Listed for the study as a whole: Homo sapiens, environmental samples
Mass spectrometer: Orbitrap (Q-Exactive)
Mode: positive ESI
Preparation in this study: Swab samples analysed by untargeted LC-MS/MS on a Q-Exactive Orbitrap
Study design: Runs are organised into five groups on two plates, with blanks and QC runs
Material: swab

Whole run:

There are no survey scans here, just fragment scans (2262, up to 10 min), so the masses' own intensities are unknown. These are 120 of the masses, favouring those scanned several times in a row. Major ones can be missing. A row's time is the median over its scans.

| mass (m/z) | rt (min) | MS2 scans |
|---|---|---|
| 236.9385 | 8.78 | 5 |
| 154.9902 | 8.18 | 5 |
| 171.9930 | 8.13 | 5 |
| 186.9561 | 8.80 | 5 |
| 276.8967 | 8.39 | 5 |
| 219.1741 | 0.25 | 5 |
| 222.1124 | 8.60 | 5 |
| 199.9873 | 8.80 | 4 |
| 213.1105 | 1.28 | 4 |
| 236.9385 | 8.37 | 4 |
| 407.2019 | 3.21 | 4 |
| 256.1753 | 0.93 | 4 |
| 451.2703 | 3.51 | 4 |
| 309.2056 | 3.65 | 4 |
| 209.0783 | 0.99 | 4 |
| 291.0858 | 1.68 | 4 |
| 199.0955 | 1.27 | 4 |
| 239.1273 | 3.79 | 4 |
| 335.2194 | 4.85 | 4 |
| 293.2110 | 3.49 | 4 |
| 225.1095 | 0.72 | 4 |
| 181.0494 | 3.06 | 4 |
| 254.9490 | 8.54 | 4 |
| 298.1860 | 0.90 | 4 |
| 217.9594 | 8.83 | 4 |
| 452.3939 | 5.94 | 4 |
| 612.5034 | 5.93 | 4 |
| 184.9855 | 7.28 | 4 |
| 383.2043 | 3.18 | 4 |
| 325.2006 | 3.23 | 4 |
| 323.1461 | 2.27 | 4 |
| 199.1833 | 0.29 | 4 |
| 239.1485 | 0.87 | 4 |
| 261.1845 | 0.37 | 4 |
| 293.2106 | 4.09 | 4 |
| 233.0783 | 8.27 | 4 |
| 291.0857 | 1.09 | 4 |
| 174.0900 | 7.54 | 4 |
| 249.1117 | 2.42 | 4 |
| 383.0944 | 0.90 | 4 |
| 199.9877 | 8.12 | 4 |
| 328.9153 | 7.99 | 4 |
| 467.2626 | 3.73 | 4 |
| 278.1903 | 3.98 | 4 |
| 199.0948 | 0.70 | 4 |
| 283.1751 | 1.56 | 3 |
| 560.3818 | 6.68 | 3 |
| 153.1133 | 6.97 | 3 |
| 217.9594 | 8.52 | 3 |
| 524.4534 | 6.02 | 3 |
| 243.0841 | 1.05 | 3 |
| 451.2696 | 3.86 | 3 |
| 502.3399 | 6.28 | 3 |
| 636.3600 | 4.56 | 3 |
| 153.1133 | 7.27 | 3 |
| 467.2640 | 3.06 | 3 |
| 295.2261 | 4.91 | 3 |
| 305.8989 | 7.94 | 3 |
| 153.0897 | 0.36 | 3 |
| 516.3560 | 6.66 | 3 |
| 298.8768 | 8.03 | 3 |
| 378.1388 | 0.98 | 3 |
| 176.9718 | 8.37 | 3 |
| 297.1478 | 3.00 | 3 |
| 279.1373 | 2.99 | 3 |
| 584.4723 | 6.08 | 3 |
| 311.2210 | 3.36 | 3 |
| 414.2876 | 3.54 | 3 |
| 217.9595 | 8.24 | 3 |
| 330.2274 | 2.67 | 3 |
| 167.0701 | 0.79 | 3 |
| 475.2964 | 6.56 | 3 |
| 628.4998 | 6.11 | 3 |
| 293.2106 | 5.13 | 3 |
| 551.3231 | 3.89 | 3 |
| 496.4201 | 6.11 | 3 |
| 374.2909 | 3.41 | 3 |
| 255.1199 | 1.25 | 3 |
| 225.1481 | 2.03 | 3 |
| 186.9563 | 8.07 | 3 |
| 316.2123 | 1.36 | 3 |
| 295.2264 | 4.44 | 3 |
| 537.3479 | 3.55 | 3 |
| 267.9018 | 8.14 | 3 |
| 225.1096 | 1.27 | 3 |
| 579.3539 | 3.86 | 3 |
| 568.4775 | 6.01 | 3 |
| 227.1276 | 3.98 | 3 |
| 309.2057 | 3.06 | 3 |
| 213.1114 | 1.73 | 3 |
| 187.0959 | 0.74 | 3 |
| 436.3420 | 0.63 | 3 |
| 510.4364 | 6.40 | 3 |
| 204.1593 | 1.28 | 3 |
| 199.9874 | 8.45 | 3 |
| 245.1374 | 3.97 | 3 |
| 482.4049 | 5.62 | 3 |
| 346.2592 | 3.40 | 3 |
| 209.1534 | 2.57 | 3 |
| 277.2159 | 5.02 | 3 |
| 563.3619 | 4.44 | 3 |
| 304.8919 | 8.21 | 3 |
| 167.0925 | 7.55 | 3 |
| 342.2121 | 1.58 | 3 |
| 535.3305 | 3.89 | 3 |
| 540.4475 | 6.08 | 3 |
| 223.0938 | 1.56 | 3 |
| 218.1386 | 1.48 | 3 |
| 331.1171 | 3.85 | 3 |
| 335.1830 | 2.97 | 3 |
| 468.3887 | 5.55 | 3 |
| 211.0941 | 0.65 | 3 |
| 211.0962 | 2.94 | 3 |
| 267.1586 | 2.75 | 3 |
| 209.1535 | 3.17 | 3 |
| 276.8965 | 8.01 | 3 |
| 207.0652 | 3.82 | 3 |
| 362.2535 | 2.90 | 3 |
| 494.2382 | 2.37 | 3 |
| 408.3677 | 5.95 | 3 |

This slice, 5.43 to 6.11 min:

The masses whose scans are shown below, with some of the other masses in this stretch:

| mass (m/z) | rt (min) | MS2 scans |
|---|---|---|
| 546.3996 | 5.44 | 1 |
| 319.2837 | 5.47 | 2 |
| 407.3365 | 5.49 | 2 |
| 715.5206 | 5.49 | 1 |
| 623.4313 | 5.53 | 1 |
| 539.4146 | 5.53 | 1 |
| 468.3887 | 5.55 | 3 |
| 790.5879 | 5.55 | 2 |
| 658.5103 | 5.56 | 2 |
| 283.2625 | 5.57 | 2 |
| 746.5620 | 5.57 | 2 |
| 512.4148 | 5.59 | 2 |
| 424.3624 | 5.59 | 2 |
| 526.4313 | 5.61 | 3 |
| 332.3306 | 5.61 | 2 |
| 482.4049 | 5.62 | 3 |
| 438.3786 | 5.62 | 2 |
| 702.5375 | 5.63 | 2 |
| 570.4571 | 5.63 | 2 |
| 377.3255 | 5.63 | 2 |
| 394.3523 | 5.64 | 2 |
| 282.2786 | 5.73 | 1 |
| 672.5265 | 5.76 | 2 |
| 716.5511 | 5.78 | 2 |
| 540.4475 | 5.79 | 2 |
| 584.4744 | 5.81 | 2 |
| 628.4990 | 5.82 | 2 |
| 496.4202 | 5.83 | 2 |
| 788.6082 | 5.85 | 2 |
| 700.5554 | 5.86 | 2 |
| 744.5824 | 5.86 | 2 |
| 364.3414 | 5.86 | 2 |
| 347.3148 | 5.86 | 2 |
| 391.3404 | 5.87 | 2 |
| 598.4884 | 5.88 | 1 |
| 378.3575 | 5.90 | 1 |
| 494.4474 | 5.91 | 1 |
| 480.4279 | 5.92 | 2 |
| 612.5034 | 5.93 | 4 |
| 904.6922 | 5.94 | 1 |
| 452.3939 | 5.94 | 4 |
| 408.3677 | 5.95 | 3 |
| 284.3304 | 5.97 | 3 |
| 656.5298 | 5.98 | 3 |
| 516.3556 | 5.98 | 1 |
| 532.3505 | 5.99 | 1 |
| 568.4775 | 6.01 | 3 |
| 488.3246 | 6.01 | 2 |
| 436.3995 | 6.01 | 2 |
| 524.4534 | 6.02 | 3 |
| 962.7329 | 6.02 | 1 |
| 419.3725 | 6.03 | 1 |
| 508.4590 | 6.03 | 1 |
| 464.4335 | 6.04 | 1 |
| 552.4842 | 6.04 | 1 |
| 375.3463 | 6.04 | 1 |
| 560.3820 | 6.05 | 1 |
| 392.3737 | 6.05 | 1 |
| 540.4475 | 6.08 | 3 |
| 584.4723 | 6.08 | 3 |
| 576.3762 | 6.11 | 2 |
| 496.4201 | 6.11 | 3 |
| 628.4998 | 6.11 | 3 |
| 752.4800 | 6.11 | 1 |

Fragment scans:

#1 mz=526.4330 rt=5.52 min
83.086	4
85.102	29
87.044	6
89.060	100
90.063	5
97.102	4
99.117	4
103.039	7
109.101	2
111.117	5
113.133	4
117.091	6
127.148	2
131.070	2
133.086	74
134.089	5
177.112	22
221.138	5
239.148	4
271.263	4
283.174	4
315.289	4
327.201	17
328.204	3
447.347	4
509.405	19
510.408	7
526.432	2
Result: Likely formula C27H56O8 ([M+NH4]+, ion C27H60NO8+). Estimated probability 0.94. Class: Organooxygen compounds.
Fragment ions:
83.086 C6H11+
85.102 C6H13+
87.044 C4H7O2+
97.102 C7H13+
99.117 C7H15+
103.039 C4H7O3+
111.117 C8H15+
117.091 C6H13O2+
327.201 C14H31O8+ loss of C13H29N
509.405 C27H57O8+ loss of NH3
526.432 C27H60NO8+ (precursor)
Chance of each structure for C27H56O8 [M+NH4]+:
CCCCCCCCCCCCCOCCOCCOCCOCCOCCOCCOCCO: 19%
CCCCCCCCCCCC(C)OCCOCCOCCOCCOCCOCCOCCO (in silico): 10%
other: 71%

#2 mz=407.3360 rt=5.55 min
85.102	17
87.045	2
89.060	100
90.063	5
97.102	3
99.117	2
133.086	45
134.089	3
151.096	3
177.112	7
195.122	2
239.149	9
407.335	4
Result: Formula C22H46O6, ion [M+H]+. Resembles Laureth-5 (C(COCCOCCOCCOCCCCCCCCCCCC)OCCO) but not peak for peak; possibly an isomer. Chain isomers are possible. (Organooxygen compounds).
Fragment ions:
85.102 C6H13+
97.102 C7H13+
99.117 C7H15+
151.096 C6H15O4+
195.122 C8H19O5+
239.149 C10H23O6+ loss of C12H24
407.335 C22H47O6+ (precursor)

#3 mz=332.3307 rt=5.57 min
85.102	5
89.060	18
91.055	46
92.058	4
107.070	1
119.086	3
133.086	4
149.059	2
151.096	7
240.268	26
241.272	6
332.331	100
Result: [M]+ of C23H42N: Benzyl-dimethyl-tetradecylammonium, CCCCCCCCCCCCCC[N+](C)(C)Cc1ccccc1, or an isomer much like it. Estimated probability 0.94. Class: Benzene and substituted derivatives.
Fragment ions:
85.102 C6H13+
91.055 C7H7+
119.086 C9H11+
240.268 C16H34N+ loss of C7H8
332.331 C23H42N+ (precursor)

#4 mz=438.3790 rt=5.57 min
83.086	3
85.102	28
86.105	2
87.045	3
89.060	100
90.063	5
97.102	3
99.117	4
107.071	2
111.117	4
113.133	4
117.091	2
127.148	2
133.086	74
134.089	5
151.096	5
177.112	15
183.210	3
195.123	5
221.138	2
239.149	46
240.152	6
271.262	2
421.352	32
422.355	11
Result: Likely formula C23H48O6 ([M+NH4]+, ion C23H52NO6+). Estimated probability 0.99. Class: Organooxygen compounds.
Fragment ions:
85.102 C6H13+
99.117 C7H15+
151.096 C6H15O4+
195.123 C8H19O5+
239.149 C10H23O6+ loss of C13H29N
421.352 C23H49O6+ loss of NH3

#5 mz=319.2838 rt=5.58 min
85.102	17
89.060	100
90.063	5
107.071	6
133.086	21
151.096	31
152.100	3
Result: C18H38O4, [M+H]+: Triethylene Glycol Monododecyl Ether or an isomer (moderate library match). CCCCCCCCCCCCOCCOCCOCCO Branching and double-bond position are not determined by this spectrum.
Fragment ions:
85.102 C6H13+
107.071 C4H11O3+
151.096 C6H15O4+ loss of C12H24

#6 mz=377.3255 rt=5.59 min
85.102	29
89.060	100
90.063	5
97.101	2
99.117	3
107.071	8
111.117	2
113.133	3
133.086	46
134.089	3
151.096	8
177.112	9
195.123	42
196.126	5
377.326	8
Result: Ion formula C21H45O5+; adduct and structure open. Estimated probability 1.00. Class: Organooxygen compounds.
Fragment ions:
85.102 C6H13+
107.071 C4H11O3+
151.096 C6H15O4+
195.123 C8H19O5+ loss of C13H26
377.326 C21H45O5+ (precursor)

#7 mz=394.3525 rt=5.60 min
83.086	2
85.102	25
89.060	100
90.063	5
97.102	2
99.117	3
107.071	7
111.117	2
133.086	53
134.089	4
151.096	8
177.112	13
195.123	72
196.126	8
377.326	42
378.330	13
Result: Likely formula C21H44O5 ([M+NH4]+, ion C21H48NO5+). Estimated probability 0.97. Class: Organooxygen compounds.
Fragment ions:
85.102 C6H13+
107.071 C4H11O3+
151.096 C6H15O4+
195.123 C8H19O5+ loss of C13H29N
377.326 C21H45O5+ loss of NH3

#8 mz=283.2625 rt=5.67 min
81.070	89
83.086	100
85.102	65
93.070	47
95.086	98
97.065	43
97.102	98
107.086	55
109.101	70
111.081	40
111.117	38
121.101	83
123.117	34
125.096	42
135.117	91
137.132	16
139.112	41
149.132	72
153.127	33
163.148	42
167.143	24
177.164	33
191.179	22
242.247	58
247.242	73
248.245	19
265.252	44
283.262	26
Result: Ion formula C18H35O2+; adduct and structure open. Estimated probability 1.00.
Fragment ions:
81.070 C6H9+
83.086 C6H11+
85.102 C6H13+ loss of C12H22O2
93.070 C7H9+
95.086 C7H11+ loss of C11H24O2
97.065 C6H9O+ loss of C12H26O
97.102 C7H13+ loss of C11H22O2
107.086 C8H11+
109.101 C8H13+ loss of C10H22O2
111.081 C7H11O+ loss of C11H24O
111.117 C8H15+ loss of C10H20O2
121.101 C9H13+
123.117 C9H15+ loss of C9H20O2
125.096 C8H13O+ loss of C10H22O
135.117 C10H15+
137.132 C10H17+ loss of C8H18O2
139.112 C9H15O+ loss of C9H20O
149.132 C11H17+
153.127 C10H17O+ loss of C8H18O
167.143 C11H19O+ loss of C7H16O
247.242 C18H31+ loss of 2 H2O
265.252 C18H33O+ loss of H2O
283.262 C18H35O2+ (precursor)

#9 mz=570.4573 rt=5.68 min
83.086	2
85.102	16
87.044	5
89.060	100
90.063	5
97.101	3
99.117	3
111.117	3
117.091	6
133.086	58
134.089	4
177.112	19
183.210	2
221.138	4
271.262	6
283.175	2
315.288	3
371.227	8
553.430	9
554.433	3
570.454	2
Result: Level 3: related to the [M+NH4]+ ion of Polidocanol, CCCCCCCCCCCCOCCOCCOCCOCCOCCOCCOCCOCCOCCO, with -CH2O (-30.0106 Da). 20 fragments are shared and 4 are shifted. Formula C29H60O9, [M+NH4]+. The formula is firmer than the structure.
Fragment ions:
83.086 C6H11+
85.102 C6H13+
87.044 C4H7O2+
89.060 C4H9O2+
97.101 C7H13+
99.117 C7H15+
111.117 C8H15+
117.091 C6H13O2+
133.086 C6H13O3+
177.112 C8H17O4+
183.210 C13H27+
221.138 C10H21O5+
271.262 C17H35O2+
283.175 C12H27O7+
371.227 C16H35O9+ loss of C13H29N
553.430 C29H61O9+ loss of NH3
570.454 C29H64NO9+ (precursor)

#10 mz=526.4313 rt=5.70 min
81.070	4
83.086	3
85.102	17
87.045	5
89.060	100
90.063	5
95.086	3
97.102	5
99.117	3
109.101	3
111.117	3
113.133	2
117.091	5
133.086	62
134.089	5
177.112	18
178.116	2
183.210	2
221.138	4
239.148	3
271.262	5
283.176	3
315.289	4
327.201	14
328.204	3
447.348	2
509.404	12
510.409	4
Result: Likely formula C27H56O8 ([M+NH4]+, ion C27H60NO8+). Estimated probability 0.95. Class: Organooxygen compounds.
Fragment ions:
85.102 C6H13+
87.045 C4H7O2+
97.102 C7H13+
117.091 C6H13O2+
271.262 C17H35O2+
327.201 C14H31O8+ loss of C13H29N
509.404 C27H57O8+ loss of NH3

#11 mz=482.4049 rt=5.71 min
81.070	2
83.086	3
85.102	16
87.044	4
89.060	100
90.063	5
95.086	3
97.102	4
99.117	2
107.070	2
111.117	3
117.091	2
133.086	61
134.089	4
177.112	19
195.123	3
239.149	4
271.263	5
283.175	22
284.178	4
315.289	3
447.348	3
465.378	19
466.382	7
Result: Likely formula C25H52O7 ([M+NH4]+, ion C25H56NO7+). Estimated probability 1.00. Class: Organooxygen compounds.
Fragment ions:
85.102 C6H13+
87.044 C4H7O2+
283.175 C12H27O7+ loss of C13H29N
465.378 C25H53O7+ loss of NH3

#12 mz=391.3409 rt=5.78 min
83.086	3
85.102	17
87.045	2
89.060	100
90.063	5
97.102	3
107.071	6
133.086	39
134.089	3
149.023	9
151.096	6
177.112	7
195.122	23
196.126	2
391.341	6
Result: Ion formula C22H47O5+; adduct and structure open. Estimated probability 1.00. Class: Organooxygen compounds.
Fragment ions:
85.102 C6H13+
107.071 C4H11O3+
151.096 C6H15O4+
195.122 C8H19O5+ loss of C14H28
391.341 C22H47O5+ (precursor)

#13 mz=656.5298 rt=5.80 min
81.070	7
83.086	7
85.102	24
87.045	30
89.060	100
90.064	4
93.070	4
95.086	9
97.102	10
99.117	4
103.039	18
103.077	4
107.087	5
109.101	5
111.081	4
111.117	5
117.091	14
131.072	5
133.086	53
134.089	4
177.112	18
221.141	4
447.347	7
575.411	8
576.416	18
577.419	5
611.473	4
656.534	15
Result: Likely formula C34H70O10 ([M+NH4]+, ion C34H74NO10+). Estimated probability 0.91. Class: Organooxygen compounds.
Fragment ions:
81.070 C6H9+
83.086 C6H11+
85.102 C6H13+
87.045 C4H7O2+
95.086 C7H11+
97.102 C7H13+
99.117 C7H15+
103.039 C4H7O3+
109.101 C8H13+
111.117 C8H15+
117.091 C6H13O2+
611.473 C32H67O10+ loss of C2H7N
656.534 C34H74NO10+ (precursor)
Chance of each structure for C34H70O10 [M+NH4]+:
CCCCCCCCCCCCCCCCOCCOCCOCCOCCOCCOCCOCCOCCOCCO: 46%
other: 54%

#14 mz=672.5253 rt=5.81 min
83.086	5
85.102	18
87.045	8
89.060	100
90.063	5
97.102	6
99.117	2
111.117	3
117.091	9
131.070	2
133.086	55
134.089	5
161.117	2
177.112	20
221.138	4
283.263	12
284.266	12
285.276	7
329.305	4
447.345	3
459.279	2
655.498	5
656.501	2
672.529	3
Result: Likely formula C34H70O11 ([M+NH4]+, ion C34H74NO11+). Estimated probability 0.98. Class: Organooxygen compounds.
Fragment ions:
83.086 C6H11+
85.102 C6H13+
87.045 C4H7O2+
89.060 C4H9O2+
97.102 C7H13+
117.091 C6H13O2+
133.086 C6H13O3+
177.112 C8H17O4+
221.138 C10H21O5+
283.263 C18H35O2+
655.498 C34H71O11+ loss of NH3
672.529 C34H74NO11+ (precursor)
Chance of each structure for C34H70O11 [M+NH4]+:
CCCCCCCCCCCCCCOCCOCCOCCOCCOCCOCCOCCOCCOCCOCCO: 50%
other: 50%

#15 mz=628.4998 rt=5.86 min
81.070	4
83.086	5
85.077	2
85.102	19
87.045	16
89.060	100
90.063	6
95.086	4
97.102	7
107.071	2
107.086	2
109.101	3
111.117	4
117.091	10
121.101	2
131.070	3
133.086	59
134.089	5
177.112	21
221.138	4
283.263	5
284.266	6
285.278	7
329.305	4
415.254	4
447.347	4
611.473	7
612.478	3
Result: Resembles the [M+NH4]+ spectrum of Polidocanol (CCCCCCCCCCCCOCCOCCOCCOCCOCCOCCOCCOCCOCCO, m/z 600.4681); the precursor differs by +C2H4. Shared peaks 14, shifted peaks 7. Likely C32H66O10, observed as [M+NH4]+. The link is tentative.
Fragment ions:
83.086 C6H11+
85.102 C6H13+
87.045 C4H7O2+
89.060 C4H9O2+
97.102 C7H13+
107.071 C4H11O3+
111.117 C8H15+
117.091 C6H13O2+
131.070 C6H11O3+
133.086 C6H13O3+
177.112 C8H17O4+
221.138 C10H21O5+
285.278 C18H37O2+
329.305 C20H41O3+
415.254 C18H39O10+
611.473 C32H67O10+ loss of NH3

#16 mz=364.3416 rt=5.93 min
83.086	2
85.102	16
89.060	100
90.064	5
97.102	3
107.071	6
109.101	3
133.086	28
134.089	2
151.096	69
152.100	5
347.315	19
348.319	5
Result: Tentatively 2-[2-(2-tetradecoxyethoxy)ethoxy]ethanol, CCCCCCCCCCCCCCOCCOCCOCCO or a related isomer (C20H42O4, [M+NH4]+). Estimated probability 0.61.
Fragment ions:
85.102 C6H13+
107.071 C4H11O3+
151.096 C6H15O4+
347.315 C20H43O4+ loss of NH3

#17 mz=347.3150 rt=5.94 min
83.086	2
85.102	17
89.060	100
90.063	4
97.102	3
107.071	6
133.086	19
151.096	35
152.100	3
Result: Comes out with scan 16, and together they fit one molecule, C20H42O4, as [M+NH4]+ there and [M+H]+ here. So this ion is probably C20H43O4+.
Fragment ions:
85.102 C6H13+
107.071 C4H11O3+
151.096 C6H15O4+ loss of C14H28

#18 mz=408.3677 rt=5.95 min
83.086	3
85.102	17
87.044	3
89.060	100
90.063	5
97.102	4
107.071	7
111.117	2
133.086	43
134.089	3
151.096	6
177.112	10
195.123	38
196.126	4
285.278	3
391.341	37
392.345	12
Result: Tentatively 2-[2-[2-(2-tetradecoxyethoxy)ethoxy]ethoxy]ethanol, CCCCCCCCCCCCCCOCCOCCOCCOCCO or a related isomer (C22H46O5, [M+NH4]+). Estimated probability 0.69. Class: Organooxygen compounds.
Fragment ions:
85.102 C6H13+
107.071 C4H11O3+
151.096 C6H15O4+
195.123 C8H19O5+
391.341 C22H47O5+ loss of NH3

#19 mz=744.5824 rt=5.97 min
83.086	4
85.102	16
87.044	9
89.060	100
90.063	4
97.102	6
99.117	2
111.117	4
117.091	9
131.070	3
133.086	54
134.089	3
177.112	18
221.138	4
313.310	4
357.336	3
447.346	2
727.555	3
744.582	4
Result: Likely formula C38H78O12 ([M+NH4]+, ion C38H82NO12+). Estimated probability 0.96. Class: Organooxygen compounds.
Fragment ions:
83.086 C6H11+
85.102 C6H13+
87.044 C4H7O2+
89.060 C4H9O2+
97.102 C7H13+
117.091 C6H13O2+
133.086 C6H13O3+
177.112 C8H17O4+
313.310 C20H41O2+
744.582 C38H82NO12+ (precursor)
Chance of each structure for C38H78O12 [M+NH4]+:
CCCCCCCCCCCCCCCCOCCOCCOCCOCCOCCOCCOCCOCCOCCOCCOCCO: 44%
other: 56%

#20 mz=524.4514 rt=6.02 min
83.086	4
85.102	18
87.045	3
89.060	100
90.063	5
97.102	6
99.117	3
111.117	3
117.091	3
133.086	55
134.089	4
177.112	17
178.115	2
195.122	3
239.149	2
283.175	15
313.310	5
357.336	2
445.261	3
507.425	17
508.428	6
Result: Tentatively CCCCCCCCCCCCCCCCOCCOCCOCCOCCOCCOCCO or a related isomer (C28H58O7, [M+NH4]+). Estimated probability 0.57. Class: Organooxygen compounds.
Fragment ions:
83.086 C6H11+
85.102 C6H13+
97.102 C7H13+
283.175 C12H27O7+
507.425 C28H59O7+ loss of NH3

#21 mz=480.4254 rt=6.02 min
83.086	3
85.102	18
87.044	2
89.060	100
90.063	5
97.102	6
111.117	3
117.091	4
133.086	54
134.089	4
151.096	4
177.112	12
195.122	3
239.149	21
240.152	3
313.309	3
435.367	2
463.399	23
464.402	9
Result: Tentatively 2-[2-[2-[2-(2-hexadecoxyethoxy)ethoxy]ethoxy]ethoxy]ethanol, CCCCCCCCCCCCCCCCOCCOCCOCCOCCOCCO or a related isomer (C26H54O6, [M+NH4]+). Estimated probability 0.57.
Fragment ions:
85.102 C6H13+
97.102 C7H13+
151.096 C6H15O4+
239.149 C10H23O6+
463.399 C26H55O6+ loss of NH3

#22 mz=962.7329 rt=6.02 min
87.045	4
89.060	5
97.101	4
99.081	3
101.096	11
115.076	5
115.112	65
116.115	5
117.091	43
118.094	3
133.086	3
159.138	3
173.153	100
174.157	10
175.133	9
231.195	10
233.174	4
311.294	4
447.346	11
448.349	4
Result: Ion formula probably C49H104NO16+. Estimated probability 0.50.
Fragment ions:
89.060 C4H9O2+
97.101 C7H13+
101.096 C6H13O+
115.076 C6H11O2+
115.112 C7H15O+
117.091 C6H13O2+
173.153 C10H21O2+
175.133 C9H19O3+
231.195 C13H27O3+
311.294 C20H39O2+
447.346 C28H47O4+
Chance of each structure for C49H100O16 [M+NH4]+:
CCCCOCC(C)OCC(C)OCC(C)OCC(C)OCC(C)OCC(C)OCC(C)OCC(C)OCC(C)OCC(C)OCC(C)OCC(C)OCC(C)OCC(C)OCC(C)O (in silico): 13%
other: 87%

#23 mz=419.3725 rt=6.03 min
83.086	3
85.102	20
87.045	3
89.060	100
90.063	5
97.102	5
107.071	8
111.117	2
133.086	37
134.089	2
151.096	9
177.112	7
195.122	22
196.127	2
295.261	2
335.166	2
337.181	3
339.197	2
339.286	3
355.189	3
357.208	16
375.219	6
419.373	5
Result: Tentatively 2-[2-[2-(2-hexadecoxyethoxy)ethoxy]ethoxy]ethanol, CCCCCCCCCCCCCCCCOCCOCCOCCOCCO or a related isomer (C24H50O5, [M+H]+). Estimated probability 0.52. Class: Organooxygen compounds.
Fragment ions:
85.102 C6H13+
97.102 C7H13+
107.071 C4H11O3+
151.096 C6H15O4+
195.122 C8H19O5+
419.373 C24H51O5+ (precursor)
Chance of each structure for C24H50O5 [M+H]+:
2-[2-[2-(2-hexadecoxyethoxy)ethoxy]ethoxy]ethanol, CCCCCCCCCCCCCCCCOCCOCCOCCOCCO: 44%
other: 56%

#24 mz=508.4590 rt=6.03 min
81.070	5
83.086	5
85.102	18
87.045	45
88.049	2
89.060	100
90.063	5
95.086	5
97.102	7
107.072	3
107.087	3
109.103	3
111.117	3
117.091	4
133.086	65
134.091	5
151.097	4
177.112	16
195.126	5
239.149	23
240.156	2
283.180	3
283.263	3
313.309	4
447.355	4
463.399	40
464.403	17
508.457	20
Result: Likely formula C28H58O6 ([M+NH4]+, ion C28H62NO6+). This scan alone may not settle the call. Estimated probability 0.74.
Fragment ions:
81.070 C6H9+
83.086 C6H11+
85.102 C6H13+
87.045 C4H7O2+
95.086 C7H11+
97.102 C7H13+
151.097 C6H15O4+
239.149 C10H23O6+
463.399 C26H55O6+ loss of C2H7N
508.457 C28H62NO6+ (precursor)

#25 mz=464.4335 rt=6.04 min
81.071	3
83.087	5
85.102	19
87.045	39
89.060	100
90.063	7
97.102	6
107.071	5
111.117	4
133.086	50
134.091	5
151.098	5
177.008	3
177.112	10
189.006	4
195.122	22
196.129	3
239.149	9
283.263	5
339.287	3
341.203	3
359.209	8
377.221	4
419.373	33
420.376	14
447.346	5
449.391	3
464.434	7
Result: Small ions: 133.086 C6H13O3+, 107.071 C4H11O3+, 97.102 C7H13+, 89.060 C4H9O2+, 87.045 C4H7O2+, 85.102 C6H13+. Commonly read as 133.086 (polyethylene glycol unit), 89.060 (polyethylene glycol unit), though other structures fit.

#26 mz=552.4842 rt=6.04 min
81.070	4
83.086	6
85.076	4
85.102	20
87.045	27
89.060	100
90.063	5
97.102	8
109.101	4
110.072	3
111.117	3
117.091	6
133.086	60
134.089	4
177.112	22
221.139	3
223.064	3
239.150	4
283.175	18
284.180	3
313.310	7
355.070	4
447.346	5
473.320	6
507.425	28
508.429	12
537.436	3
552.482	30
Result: Tentatively CCCCCCCCCCCCCCCCCCOCCOCCOCCOCCOCCOCCO or a related isomer (C30H62O7, [M+NH4]+). Estimated probability 0.68. Class: Organooxygen compounds.
Fragment ions:
83.086 C6H11+
85.102 C6H13+
87.045 C4H7O2+
97.102 C7H13+
109.101 C8H13+
117.091 C6H13O2+
283.175 C12H27O7+
507.425 C28H59O7+ loss of C2H7N
552.482 C30H66NO7+ (precursor)

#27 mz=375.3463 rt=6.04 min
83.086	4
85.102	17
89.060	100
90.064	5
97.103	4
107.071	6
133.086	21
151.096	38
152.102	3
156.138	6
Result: Likely 2-[2-(2-hexadecoxyethoxy)ethoxy]ethanol, CCCCCCCCCCCCCCCCOCCOCCOCCO or a close isomer (C22H46O4, [M+H]+). Estimated probability 0.71. Class: Organooxygen compounds.
Fragment ions:
85.102 C6H13+
107.071 C4H11O3+
151.096 C6H15O4+

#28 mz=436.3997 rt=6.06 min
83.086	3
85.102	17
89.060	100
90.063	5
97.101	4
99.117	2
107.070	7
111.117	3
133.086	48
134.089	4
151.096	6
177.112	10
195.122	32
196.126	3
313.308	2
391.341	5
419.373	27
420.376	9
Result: Comes out with scan 23, and together they fit one molecule, C24H50O5, as [M+H]+ there and [M+NH4]+ here. Likely 2-[2-[2-(2-hexadecoxyethoxy)ethoxy]ethoxy]ethanol, CCCCCCCCCCCCCCCCOCCOCCOCCOCCO or a close isomer (C24H50O5, [M+NH4]+). Estimated probability 0.72.
Fragment ions:
85.102 C6H13+
97.101 C7H13+
107.070 C4H11O3+
151.096 C6H15O4+
195.122 C8H19O5+
391.341 C22H47O5+ loss of C2H7N
419.373 C24H51O5+ loss of NH3

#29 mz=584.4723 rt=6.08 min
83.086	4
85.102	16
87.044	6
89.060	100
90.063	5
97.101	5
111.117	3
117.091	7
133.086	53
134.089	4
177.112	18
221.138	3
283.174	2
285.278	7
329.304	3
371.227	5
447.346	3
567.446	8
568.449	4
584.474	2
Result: Ion formula C30H66NO9+; adduct and structure open. Estimated probability 1.00. Class: Organooxygen compounds.
Fragment ions:
85.102 C6H13+
87.044 C4H7O2+
89.060 C4H9O2+
97.101 C7H13+
117.091 C6H13O2+
133.086 C6H13O3+
177.112 C8H17O4+
285.278 C18H37O2+
371.227 C16H35O9+
567.446 C30H63O9+ loss of NH3
584.474 C30H66NO9+ (precursor)

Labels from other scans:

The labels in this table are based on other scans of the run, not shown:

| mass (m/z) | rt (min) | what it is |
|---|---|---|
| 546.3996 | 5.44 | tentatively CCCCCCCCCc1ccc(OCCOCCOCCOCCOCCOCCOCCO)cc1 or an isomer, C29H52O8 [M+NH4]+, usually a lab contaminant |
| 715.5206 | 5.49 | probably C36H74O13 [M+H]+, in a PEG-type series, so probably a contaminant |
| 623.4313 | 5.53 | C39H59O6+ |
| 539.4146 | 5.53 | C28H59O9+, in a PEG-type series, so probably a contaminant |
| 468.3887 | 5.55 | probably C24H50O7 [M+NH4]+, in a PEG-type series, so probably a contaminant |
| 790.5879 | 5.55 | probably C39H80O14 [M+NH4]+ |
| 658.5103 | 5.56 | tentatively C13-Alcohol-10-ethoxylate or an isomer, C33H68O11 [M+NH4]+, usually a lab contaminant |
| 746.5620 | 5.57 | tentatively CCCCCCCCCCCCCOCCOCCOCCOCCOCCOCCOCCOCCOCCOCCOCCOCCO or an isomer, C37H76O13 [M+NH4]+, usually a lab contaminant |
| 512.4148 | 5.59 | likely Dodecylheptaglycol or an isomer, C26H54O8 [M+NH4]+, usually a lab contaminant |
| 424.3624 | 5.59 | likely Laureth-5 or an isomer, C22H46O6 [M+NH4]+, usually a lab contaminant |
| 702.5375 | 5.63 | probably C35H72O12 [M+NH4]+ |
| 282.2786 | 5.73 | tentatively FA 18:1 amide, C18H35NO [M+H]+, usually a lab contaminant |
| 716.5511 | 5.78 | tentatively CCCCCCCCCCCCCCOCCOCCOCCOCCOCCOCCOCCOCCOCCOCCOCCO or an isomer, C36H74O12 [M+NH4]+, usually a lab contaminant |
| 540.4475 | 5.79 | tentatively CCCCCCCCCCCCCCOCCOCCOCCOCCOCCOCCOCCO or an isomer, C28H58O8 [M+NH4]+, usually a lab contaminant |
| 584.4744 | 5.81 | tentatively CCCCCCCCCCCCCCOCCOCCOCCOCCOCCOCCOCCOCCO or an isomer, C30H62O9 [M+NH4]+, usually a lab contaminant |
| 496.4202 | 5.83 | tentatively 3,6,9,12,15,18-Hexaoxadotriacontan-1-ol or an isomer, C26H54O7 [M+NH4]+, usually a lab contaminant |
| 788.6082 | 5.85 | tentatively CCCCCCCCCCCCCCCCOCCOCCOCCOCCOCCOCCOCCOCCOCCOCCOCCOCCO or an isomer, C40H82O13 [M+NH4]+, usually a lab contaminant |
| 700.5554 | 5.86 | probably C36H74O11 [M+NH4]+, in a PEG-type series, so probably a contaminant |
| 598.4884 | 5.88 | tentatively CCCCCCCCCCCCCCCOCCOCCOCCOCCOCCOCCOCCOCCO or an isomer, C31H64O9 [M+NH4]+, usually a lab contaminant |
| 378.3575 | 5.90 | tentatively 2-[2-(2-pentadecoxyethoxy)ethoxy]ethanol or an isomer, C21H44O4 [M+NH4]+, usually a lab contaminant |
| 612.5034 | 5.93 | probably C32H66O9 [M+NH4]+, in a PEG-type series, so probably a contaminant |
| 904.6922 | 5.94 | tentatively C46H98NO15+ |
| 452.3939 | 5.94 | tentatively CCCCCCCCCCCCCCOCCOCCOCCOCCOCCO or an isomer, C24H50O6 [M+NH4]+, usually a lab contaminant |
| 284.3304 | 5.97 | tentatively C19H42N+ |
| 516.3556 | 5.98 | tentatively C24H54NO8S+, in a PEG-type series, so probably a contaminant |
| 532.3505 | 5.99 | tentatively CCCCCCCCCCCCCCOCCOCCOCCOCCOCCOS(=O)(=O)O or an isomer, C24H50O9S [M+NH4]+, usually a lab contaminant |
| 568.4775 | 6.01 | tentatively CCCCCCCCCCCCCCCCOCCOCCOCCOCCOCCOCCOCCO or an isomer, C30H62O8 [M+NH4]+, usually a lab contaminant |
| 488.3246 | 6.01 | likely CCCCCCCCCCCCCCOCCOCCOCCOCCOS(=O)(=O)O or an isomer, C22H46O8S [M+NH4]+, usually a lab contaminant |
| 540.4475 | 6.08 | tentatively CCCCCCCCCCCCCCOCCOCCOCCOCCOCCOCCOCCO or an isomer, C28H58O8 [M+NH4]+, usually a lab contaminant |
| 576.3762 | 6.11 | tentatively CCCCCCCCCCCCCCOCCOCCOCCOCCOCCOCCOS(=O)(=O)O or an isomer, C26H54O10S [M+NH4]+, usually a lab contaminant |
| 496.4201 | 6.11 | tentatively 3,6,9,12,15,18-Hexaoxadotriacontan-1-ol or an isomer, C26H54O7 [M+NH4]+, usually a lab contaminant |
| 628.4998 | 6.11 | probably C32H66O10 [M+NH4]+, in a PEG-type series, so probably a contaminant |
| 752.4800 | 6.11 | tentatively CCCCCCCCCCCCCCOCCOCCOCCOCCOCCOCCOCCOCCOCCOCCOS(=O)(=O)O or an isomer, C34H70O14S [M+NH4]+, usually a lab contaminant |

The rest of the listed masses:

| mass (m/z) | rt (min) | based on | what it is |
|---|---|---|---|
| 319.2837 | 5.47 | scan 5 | tentatively Triethylene Glycol Monododecyl Ether or an isomer, C18H38O4 [M+H]+, usually a lab contaminant |
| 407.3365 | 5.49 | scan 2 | tentatively Laureth-5 or an isomer, C22H46O6 [M+H]+, usually a lab contaminant |
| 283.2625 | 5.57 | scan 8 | C18H35O2+ |
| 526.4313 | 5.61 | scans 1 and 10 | probably C27H56O8 [M+NH4]+, in a PEG-type series, so probably a contaminant |
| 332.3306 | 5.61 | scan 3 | Benzyl-dimethyl-tetradecylammonium or an isomer, C23H42N [M]+, usually a lab contaminant |
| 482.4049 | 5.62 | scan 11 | probably C25H52O7 [M+NH4]+, in a PEG-type series, so probably a contaminant |
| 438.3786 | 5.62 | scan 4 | probably C23H48O6 [M+NH4]+, in a PEG-type series, so probably a contaminant |
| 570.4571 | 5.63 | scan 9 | probably C29H60O9 [M+NH4]+, in a PEG-type series, so probably a contaminant |
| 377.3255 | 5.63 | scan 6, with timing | probably [M+H]+ of the molecule that gives 394.3523 (C21H44O5), in a PEG-type series, so probably a contaminant |
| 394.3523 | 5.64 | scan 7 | probably C21H44O5 [M+NH4]+, in a PEG-type series, so probably a contaminant |
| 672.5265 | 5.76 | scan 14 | probably C34H70O11 [M+NH4]+, in a PEG-type series, so probably a contaminant |
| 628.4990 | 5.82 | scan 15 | probably C32H66O10 [M+NH4]+, in a PEG-type series, so probably a contaminant |
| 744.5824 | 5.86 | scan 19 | probably C38H78O12 [M+NH4]+, in a PEG-type series, so probably a contaminant |
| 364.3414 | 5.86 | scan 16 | tentatively 2-[2-(2-tetradecoxyethoxy)ethoxy]ethanol or an isomer, C20H42O4 [M+NH4]+, usually a lab contaminant |
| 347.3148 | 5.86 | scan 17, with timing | probably [M+H]+ of the molecule that gives 364.3414 (tentatively 2-[2-(2-tetradecoxyethoxy)ethoxy]ethanol or an isomer), usually a lab contaminant |
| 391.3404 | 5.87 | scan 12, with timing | probably [M+H]+ of the molecule that gives 408.3677 (C22H46O5), usually a lab contaminant |
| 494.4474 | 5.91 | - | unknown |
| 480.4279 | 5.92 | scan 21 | tentatively 2-[2-[2-[2-(2-hexadecoxyethoxy)ethoxy]ethoxy]ethoxy]ethanol or an isomer, C26H54O6 [M+NH4]+, usually a lab contaminant |
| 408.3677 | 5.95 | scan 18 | tentatively 2-[2-[2-(2-tetradecoxyethoxy)ethoxy]ethoxy]ethanol or an isomer, C22H46O5 [M+NH4]+, usually a lab contaminant |
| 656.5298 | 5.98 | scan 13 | probably C34H70O10 [M+NH4]+, in a PEG-type series, so probably a contaminant |
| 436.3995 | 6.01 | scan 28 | likely 2-[2-[2-(2-hexadecoxyethoxy)ethoxy]ethoxy]ethanol or an isomer, C24H50O5 [M+NH4]+, usually a lab contaminant |
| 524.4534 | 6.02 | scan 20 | tentatively CCCCCCCCCCCCCCCCOCCOCCOCCOCCOCCOCCO or an isomer, C28H58O7 [M+NH4]+, usually a lab contaminant |
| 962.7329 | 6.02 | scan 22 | tentatively C49H104NO16+ |
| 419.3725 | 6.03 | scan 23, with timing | probably [M+H]+ of the molecule that gives 436.3995 (C24H50O5), usually a lab contaminant |
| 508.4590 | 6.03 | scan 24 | probably C28H58O6 [M+NH4]+, in a PEG-type series, so probably a contaminant |
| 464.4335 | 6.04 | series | likely a PEG-type polymer or detergent, in a series with steps of C2H4O |
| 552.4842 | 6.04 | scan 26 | tentatively CCCCCCCCCCCCCCCCCCOCCOCCOCCOCCOCCOCCO or an isomer, C30H62O7 [M+NH4]+, usually a lab contaminant |
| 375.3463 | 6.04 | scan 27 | likely 2-[2-(2-hexadecoxyethoxy)ethoxy]ethanol or an isomer, C22H46O4 [M+H]+, usually a lab contaminant |
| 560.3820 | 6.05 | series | likely a PEG-type polymer or detergent, in a series with steps of C2H4O |
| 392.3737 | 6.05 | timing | probably [M+NH4]+ of the molecule that gives 375.3463 (likely 2-[2-(2-hexadecoxyethoxy)ethoxy]ethanol or an isomer), usually a lab contaminant |
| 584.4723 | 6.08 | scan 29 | C30H66NO9+, in a PEG-type series, so probably a contaminant |

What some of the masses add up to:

- At 5.64 min, 2 masses probably come from one molecule, C21H44O5, in a PEG-type series, so probably a contaminant: 394.3523 [M+NH4]+ and 377.3255 [M+H]+.
- At 5.86 min, 2 masses probably come from one molecule, tentatively 2-[2-(2-tetradecoxyethoxy)ethoxy]ethanol or an isomer (C20H42O4), usually a lab contaminant: 364.3414 [M+NH4]+ and 347.3148 [M+H]+.
- At 5.95 min, 2 masses probably come from one molecule, tentatively 2-[2-[2-(2-tetradecoxyethoxy)ethoxy]ethoxy]ethanol or an isomer (C22H46O5), usually a lab contaminant: 408.3677 [M+NH4]+ and 391.3404 [M+H]+.
- At 6.01 min, 2 masses probably come from one molecule, likely 2-[2-[2-(2-hexadecoxyethoxy)ethoxy]ethoxy]ethanol or an isomer (C24H50O5), usually a lab contaminant: 436.3995 [M+NH4]+ and 419.3725 [M+H]+.
- At 6.04 min, 2 masses probably come from one molecule, likely 2-[2-(2-hexadecoxyethoxy)ethoxy]ethanol or an isomer (C22H46O4), usually a lab contaminant: 375.3463 [M+H]+ and 392.3737 [M+NH4]+.